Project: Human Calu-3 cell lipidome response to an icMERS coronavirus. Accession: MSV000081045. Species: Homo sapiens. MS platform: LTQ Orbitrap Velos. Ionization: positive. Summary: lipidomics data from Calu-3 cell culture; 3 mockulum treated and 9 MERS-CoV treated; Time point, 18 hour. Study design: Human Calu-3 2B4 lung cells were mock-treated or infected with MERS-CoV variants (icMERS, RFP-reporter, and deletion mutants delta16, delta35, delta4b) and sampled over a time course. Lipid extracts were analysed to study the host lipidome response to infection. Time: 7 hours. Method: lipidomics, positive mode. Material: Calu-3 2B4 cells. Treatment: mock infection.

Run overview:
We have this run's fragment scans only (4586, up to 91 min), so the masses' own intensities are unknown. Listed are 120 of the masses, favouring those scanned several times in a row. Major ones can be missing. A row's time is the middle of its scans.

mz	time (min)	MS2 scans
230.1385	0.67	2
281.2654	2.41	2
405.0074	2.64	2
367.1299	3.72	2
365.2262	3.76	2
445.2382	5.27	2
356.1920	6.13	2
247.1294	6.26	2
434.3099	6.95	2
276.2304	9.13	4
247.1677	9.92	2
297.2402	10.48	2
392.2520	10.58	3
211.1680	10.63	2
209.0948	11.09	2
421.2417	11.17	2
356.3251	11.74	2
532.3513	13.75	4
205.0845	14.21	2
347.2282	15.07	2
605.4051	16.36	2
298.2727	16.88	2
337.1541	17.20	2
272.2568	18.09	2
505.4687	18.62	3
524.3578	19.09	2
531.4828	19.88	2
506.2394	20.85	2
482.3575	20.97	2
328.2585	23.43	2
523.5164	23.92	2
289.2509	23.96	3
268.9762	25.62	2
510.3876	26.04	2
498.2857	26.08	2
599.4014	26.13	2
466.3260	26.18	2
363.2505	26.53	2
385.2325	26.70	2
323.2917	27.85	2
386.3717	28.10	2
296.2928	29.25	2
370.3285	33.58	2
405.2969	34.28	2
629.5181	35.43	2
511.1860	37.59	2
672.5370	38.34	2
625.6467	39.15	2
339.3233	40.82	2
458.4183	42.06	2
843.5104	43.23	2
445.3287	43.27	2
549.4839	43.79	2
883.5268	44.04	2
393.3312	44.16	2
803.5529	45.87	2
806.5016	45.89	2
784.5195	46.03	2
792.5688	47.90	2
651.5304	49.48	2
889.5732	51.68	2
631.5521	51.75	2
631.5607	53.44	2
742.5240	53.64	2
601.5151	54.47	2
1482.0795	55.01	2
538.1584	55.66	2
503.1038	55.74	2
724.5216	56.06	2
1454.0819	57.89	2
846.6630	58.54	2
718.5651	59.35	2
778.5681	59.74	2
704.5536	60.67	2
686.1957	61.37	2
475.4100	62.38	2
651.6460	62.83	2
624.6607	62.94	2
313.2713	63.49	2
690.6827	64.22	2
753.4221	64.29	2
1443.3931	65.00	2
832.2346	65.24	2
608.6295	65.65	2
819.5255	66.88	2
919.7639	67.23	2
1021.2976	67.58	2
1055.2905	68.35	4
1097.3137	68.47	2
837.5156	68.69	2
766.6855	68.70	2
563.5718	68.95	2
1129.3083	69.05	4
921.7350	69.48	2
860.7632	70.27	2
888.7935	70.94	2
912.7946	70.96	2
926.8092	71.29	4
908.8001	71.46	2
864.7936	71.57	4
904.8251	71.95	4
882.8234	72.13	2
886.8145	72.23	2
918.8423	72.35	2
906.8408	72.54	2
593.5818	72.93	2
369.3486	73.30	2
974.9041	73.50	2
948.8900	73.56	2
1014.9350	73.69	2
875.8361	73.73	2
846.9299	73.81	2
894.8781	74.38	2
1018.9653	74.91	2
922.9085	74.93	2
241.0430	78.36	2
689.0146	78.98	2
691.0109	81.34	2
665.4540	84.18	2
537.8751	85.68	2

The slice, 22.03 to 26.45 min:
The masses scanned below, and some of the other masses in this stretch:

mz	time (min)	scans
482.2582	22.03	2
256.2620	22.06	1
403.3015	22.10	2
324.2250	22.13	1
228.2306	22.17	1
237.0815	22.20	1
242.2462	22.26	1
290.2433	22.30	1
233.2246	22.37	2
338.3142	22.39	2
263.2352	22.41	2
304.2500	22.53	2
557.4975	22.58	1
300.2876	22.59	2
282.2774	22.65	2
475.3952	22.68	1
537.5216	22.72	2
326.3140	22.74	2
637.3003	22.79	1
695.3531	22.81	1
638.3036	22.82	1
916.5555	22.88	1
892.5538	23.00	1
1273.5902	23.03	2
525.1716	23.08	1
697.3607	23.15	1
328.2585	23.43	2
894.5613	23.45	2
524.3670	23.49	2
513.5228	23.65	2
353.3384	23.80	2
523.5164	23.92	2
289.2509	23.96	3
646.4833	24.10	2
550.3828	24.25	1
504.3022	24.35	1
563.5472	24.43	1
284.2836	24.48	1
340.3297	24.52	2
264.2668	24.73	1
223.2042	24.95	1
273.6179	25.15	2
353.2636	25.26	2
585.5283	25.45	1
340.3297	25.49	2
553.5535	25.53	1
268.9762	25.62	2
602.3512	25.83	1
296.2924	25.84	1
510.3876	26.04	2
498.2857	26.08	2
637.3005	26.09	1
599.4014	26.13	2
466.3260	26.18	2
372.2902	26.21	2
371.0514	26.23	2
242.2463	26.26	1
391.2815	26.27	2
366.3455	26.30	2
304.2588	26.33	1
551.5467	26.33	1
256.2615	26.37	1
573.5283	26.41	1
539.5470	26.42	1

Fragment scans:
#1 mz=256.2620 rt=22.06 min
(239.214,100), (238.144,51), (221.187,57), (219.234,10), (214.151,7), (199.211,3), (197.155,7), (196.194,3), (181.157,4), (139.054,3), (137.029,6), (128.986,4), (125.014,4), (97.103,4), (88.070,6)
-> Best ion formula, uncertain: C16H34NO+. A better scan would help confirm this. Some main peaks are unassigned, so the spectrum may be mixed.

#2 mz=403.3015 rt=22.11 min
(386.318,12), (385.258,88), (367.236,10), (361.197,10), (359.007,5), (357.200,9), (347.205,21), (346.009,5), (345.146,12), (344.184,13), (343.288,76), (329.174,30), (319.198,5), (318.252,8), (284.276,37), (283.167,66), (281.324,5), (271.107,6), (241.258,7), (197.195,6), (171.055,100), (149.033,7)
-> Best ion formula, uncertain: C22H43O6+. A better scan would help confirm this. Some main peaks are unassigned, so the spectrum may be mixed.

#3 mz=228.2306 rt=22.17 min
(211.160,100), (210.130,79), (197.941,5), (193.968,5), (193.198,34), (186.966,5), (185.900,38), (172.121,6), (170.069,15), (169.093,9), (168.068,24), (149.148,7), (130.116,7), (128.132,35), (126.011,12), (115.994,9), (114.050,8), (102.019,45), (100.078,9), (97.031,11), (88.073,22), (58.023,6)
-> Best ion formula, uncertain: C14H30NO+. A better scan would help confirm this. Some main peaks are unassigned, so the spectrum may be mixed.

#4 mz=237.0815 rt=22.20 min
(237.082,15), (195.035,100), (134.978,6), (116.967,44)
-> Likely inorganic or metal-containing ion. (p = 0.93)

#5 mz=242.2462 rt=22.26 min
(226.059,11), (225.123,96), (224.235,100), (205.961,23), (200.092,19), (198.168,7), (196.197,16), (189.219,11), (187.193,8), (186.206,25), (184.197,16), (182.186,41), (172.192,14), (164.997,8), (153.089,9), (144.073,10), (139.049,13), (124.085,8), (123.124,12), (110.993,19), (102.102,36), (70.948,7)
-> Best ion formula, uncertain: C15H32NO+. Some main peaks are unassigned, so the spectrum may be mixed.

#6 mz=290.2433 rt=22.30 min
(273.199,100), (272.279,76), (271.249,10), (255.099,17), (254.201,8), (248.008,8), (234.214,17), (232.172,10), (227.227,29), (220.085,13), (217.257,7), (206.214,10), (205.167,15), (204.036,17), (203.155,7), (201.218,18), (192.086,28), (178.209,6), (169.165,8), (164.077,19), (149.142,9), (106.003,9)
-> Best ion formula, uncertain: C17H33NNaO+. Another ion of the same compound would help confirm this.

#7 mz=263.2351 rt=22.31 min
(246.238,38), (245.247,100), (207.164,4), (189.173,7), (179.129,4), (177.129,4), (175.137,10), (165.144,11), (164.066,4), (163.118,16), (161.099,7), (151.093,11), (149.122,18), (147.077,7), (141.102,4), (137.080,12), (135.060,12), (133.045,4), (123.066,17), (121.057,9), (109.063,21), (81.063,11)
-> The ion is C18H31O+. A better scan would help confirm this. Some main peaks are unassigned, so the spectrum may be mixed.

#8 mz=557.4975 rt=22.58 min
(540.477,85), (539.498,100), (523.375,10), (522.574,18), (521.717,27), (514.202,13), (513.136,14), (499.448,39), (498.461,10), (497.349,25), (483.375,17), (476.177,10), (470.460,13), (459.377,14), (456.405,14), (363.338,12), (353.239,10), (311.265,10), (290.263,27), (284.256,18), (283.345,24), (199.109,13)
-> Best ion formula, uncertain: C34H66N2NaO2+. Another ion of the same compound would help confirm this.

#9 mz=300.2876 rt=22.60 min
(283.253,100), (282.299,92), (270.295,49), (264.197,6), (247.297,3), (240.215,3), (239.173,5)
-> The ion is C18H38NO2+. Some main peaks are unassigned, so the spectrum may be mixed.

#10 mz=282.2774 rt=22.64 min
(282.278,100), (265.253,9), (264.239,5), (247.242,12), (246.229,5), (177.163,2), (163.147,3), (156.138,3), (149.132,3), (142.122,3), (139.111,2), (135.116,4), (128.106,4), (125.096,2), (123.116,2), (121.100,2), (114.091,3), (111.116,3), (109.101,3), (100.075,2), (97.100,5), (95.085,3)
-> Tentatively the lipid FA 18:1 amide (C18H35NO, [M+H]+). (p = 0.57).
Annotated peaks:
95.085 = C7H11+
97.100 = C7H13+
100.075 = C5H10NO+
109.101 = C8H13+
111.116 = C8H15+
114.091 = C6H12NO+
121.100 = C9H13+
123.116 = C9H15+
125.096 = C8H13O+
128.106 = C7H14NO+
135.116 = C10H15+
139.111 = C9H15O+
142.122 = C8H16NO+
149.132 = C11H17+
156.138 = C9H18NO+
247.242 = C18H31+ (H2O + NH3 lost)
282.278 = C18H36NO+ precursor

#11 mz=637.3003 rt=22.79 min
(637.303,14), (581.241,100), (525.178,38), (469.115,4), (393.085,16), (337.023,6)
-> Best ion formula, uncertain: C33H51O8P2+. Another ion of the same compound would help confirm this. (p = 0.70).
Annotated peaks:
337.023 = C11H15O8P2+
393.085 = C15H23O8P2+
469.115 = C21H27O8P2+
525.178 = C25H35O8P2+
581.241 = C29H43O8P2+ (C4H8 lost)
637.303 = C33H51O8P2+ precursor

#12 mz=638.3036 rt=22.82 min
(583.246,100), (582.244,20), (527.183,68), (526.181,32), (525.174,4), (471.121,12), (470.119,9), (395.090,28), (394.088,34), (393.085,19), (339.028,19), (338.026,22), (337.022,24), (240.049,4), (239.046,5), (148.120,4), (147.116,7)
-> Precursor loses C4H8 to 582.244. Low-mass fragments fit 147.116 C11H15+. Formula: undetermined. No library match.

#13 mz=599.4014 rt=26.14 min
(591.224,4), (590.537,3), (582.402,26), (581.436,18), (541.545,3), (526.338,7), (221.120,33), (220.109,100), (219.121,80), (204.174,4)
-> Candidate ion formulas, none certain: C35H55N2O6+, score 0.40. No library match.

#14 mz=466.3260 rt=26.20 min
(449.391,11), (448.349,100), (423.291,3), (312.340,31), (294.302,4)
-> The ion is C23H49NO6P+. A better scan would help confirm this. Some main peaks are unassigned, so the spectrum may be mixed.

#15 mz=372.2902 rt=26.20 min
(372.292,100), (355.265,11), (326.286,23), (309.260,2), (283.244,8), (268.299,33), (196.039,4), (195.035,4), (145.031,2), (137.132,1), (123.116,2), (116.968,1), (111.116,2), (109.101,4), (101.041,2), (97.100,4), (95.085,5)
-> C21H42NO2S+; most likely C21H41NO2S as [M+H]+. No structure assigned. (p = 0.98). Likely class: Carboxylic acids and derivatives.
Annotated peaks:
95.085 = C7H11+
97.100 = C7H13+
101.041 = C5H9S+
109.101 = C8H13+
111.116 = C8H15+
123.116 = C9H15+
145.031 = C6H9O2S+
268.299 = C18H38N+
283.244 = C18H35S+ (C3H7NO2 lost)
309.260 = C20H37S+ (CH5NO2 lost)
326.286 = C20H40NS+ (CH2O2 lost)
355.265 = C21H39O2S+ (NH3 lost)
372.292 = C21H42NO2S+ precursor
Candidates for C21H41NO2S [M+H]+, with the chance of each:
CCCCCCCCCCCCCCCCCC1NC(C(=O)O)CS1 (in silico), p=0.22
none of these, p=0.78

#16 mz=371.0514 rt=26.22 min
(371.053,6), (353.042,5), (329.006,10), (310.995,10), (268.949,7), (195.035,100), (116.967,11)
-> Likely metal adduct ion. A better scan would help confirm this. (p = 0.76)

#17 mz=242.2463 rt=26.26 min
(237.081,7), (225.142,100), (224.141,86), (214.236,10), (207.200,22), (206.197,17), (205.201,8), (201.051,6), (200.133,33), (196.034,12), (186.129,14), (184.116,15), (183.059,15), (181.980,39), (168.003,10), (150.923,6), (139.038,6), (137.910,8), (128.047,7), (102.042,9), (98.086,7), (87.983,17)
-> Best ion formula, uncertain: C15H32NO+. A better scan would help confirm this. Some main peaks are unassigned, so the spectrum may be mixed.

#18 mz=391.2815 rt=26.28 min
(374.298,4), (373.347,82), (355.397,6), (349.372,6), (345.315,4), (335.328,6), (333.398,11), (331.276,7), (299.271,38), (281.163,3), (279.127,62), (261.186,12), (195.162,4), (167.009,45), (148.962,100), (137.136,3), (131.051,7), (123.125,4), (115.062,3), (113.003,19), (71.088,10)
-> Best ion formula, uncertain: C24H39O4+. Some main peaks are unassigned, so the spectrum may be mixed.

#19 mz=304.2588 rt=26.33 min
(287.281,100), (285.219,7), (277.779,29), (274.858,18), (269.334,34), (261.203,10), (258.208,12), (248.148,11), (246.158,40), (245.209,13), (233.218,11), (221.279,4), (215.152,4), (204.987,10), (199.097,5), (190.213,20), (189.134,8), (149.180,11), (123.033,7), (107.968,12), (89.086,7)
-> The ion is C18H35NNaO+. Another ion of the same compound would help confirm this.

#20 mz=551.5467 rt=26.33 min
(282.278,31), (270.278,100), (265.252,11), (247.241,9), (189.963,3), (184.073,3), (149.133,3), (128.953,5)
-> The ion is C35H71N2O2+. (p = 0.99).
Annotated peaks:
247.241 = C18H31+
265.252 = C18H33O+
270.278 = C17H36NO+
282.278 = C18H36NO+

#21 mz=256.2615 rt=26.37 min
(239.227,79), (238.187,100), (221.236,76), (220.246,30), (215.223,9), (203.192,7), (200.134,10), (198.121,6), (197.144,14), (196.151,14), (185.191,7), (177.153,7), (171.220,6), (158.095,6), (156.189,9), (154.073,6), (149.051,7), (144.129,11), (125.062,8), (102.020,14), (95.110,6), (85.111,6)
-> Best ion formula, uncertain: C16H34NO+. Some main peaks are unassigned, so the spectrum may be mixed.

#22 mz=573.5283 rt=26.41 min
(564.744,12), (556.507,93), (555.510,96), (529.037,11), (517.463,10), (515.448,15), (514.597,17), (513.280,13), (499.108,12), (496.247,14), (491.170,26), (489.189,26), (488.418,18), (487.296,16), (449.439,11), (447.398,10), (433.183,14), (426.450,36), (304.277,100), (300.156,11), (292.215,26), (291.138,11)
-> Best ion formula, uncertain: C35H70N2NaO2+. Another ion of the same compound would help confirm this.

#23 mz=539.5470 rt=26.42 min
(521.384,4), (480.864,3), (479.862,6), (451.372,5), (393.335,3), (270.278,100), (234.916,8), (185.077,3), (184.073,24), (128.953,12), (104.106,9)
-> Best ion formula, uncertain: C34H71N2O2+. (p = 0.73).
Annotated peaks:
104.106 = C5H14NO+
270.278 = C17H36NO+

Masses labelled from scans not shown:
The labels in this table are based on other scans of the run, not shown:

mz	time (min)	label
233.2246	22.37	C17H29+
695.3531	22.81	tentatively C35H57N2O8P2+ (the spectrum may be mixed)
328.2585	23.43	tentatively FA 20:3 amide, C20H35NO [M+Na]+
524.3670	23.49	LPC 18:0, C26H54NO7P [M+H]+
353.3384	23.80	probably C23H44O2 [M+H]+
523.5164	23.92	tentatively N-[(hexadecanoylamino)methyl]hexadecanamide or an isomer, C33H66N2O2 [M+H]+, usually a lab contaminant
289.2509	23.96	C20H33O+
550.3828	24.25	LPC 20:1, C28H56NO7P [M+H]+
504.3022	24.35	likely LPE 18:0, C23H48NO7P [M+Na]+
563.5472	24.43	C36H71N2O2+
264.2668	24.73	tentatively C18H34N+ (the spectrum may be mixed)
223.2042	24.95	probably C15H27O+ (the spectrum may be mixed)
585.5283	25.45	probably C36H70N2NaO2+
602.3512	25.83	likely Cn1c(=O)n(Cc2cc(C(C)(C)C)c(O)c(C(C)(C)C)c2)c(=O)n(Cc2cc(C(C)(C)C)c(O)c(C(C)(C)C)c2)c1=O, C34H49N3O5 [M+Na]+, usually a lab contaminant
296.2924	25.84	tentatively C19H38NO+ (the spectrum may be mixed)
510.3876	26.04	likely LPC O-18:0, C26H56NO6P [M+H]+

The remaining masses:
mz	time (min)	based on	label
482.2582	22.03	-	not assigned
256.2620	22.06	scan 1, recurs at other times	tentatively C16H34NO+ (the spectrum may be mixed) (perhaps background, or a peak's tail)
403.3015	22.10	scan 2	tentatively C22H43O6+ (the spectrum may be mixed)
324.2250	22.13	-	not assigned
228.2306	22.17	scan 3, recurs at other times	tentatively C14H30NO+ (the spectrum may be mixed) (perhaps background, or a peak's tail)
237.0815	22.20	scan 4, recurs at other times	probably an inorganic or metal-containing ion (perhaps background, or a peak's tail)
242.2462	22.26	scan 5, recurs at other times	tentatively C15H32NO+ (the spectrum may be mixed) (perhaps background, or a peak's tail)
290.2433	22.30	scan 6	tentatively C17H33NNaO+
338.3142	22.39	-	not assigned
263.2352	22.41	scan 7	probably C18H31O+ (the spectrum may be mixed)
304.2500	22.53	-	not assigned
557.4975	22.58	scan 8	tentatively C34H66N2NaO2+
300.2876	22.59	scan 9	probably C18H38NO2+ (the spectrum may be mixed)
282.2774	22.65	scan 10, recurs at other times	tentatively FA 18:1 amide, C18H35NO [M+H]+, usually a lab contaminant (perhaps background, or a peak's tail)
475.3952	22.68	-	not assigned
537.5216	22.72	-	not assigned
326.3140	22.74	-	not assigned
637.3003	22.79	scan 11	tentatively C33H51O8P2+
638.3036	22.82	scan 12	not assigned
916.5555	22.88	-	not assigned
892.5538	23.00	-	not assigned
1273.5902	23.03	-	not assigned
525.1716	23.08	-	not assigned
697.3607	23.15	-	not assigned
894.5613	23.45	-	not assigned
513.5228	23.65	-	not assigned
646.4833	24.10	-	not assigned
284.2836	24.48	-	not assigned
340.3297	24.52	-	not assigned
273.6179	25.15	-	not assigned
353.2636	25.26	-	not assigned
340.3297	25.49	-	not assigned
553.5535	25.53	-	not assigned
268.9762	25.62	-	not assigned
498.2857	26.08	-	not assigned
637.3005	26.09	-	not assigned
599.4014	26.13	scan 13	not assigned
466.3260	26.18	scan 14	probably C23H49NO6P+ (the spectrum may be mixed)
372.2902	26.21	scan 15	probably C21H41NO2S [M+H]+
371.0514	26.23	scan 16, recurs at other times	probably a metal adduct ion (perhaps background, or a peak's tail)
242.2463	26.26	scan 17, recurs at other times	tentatively C15H32NO+ (the spectrum may be mixed) (perhaps background, or a peak's tail)
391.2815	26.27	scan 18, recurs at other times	tentatively C24H39O4+ (the spectrum may be mixed) (perhaps background, or a peak's tail)
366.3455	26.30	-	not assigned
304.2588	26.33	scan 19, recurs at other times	probably C18H35NNaO+ (perhaps background, or a peak's tail)
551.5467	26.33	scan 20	C35H71N2O2+
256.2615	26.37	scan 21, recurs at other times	tentatively C16H34NO+ (the spectrum may be mixed) (perhaps background, or a peak's tail)
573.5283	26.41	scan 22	tentatively C35H70N2NaO2+
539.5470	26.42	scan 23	tentatively C34H71N2O2+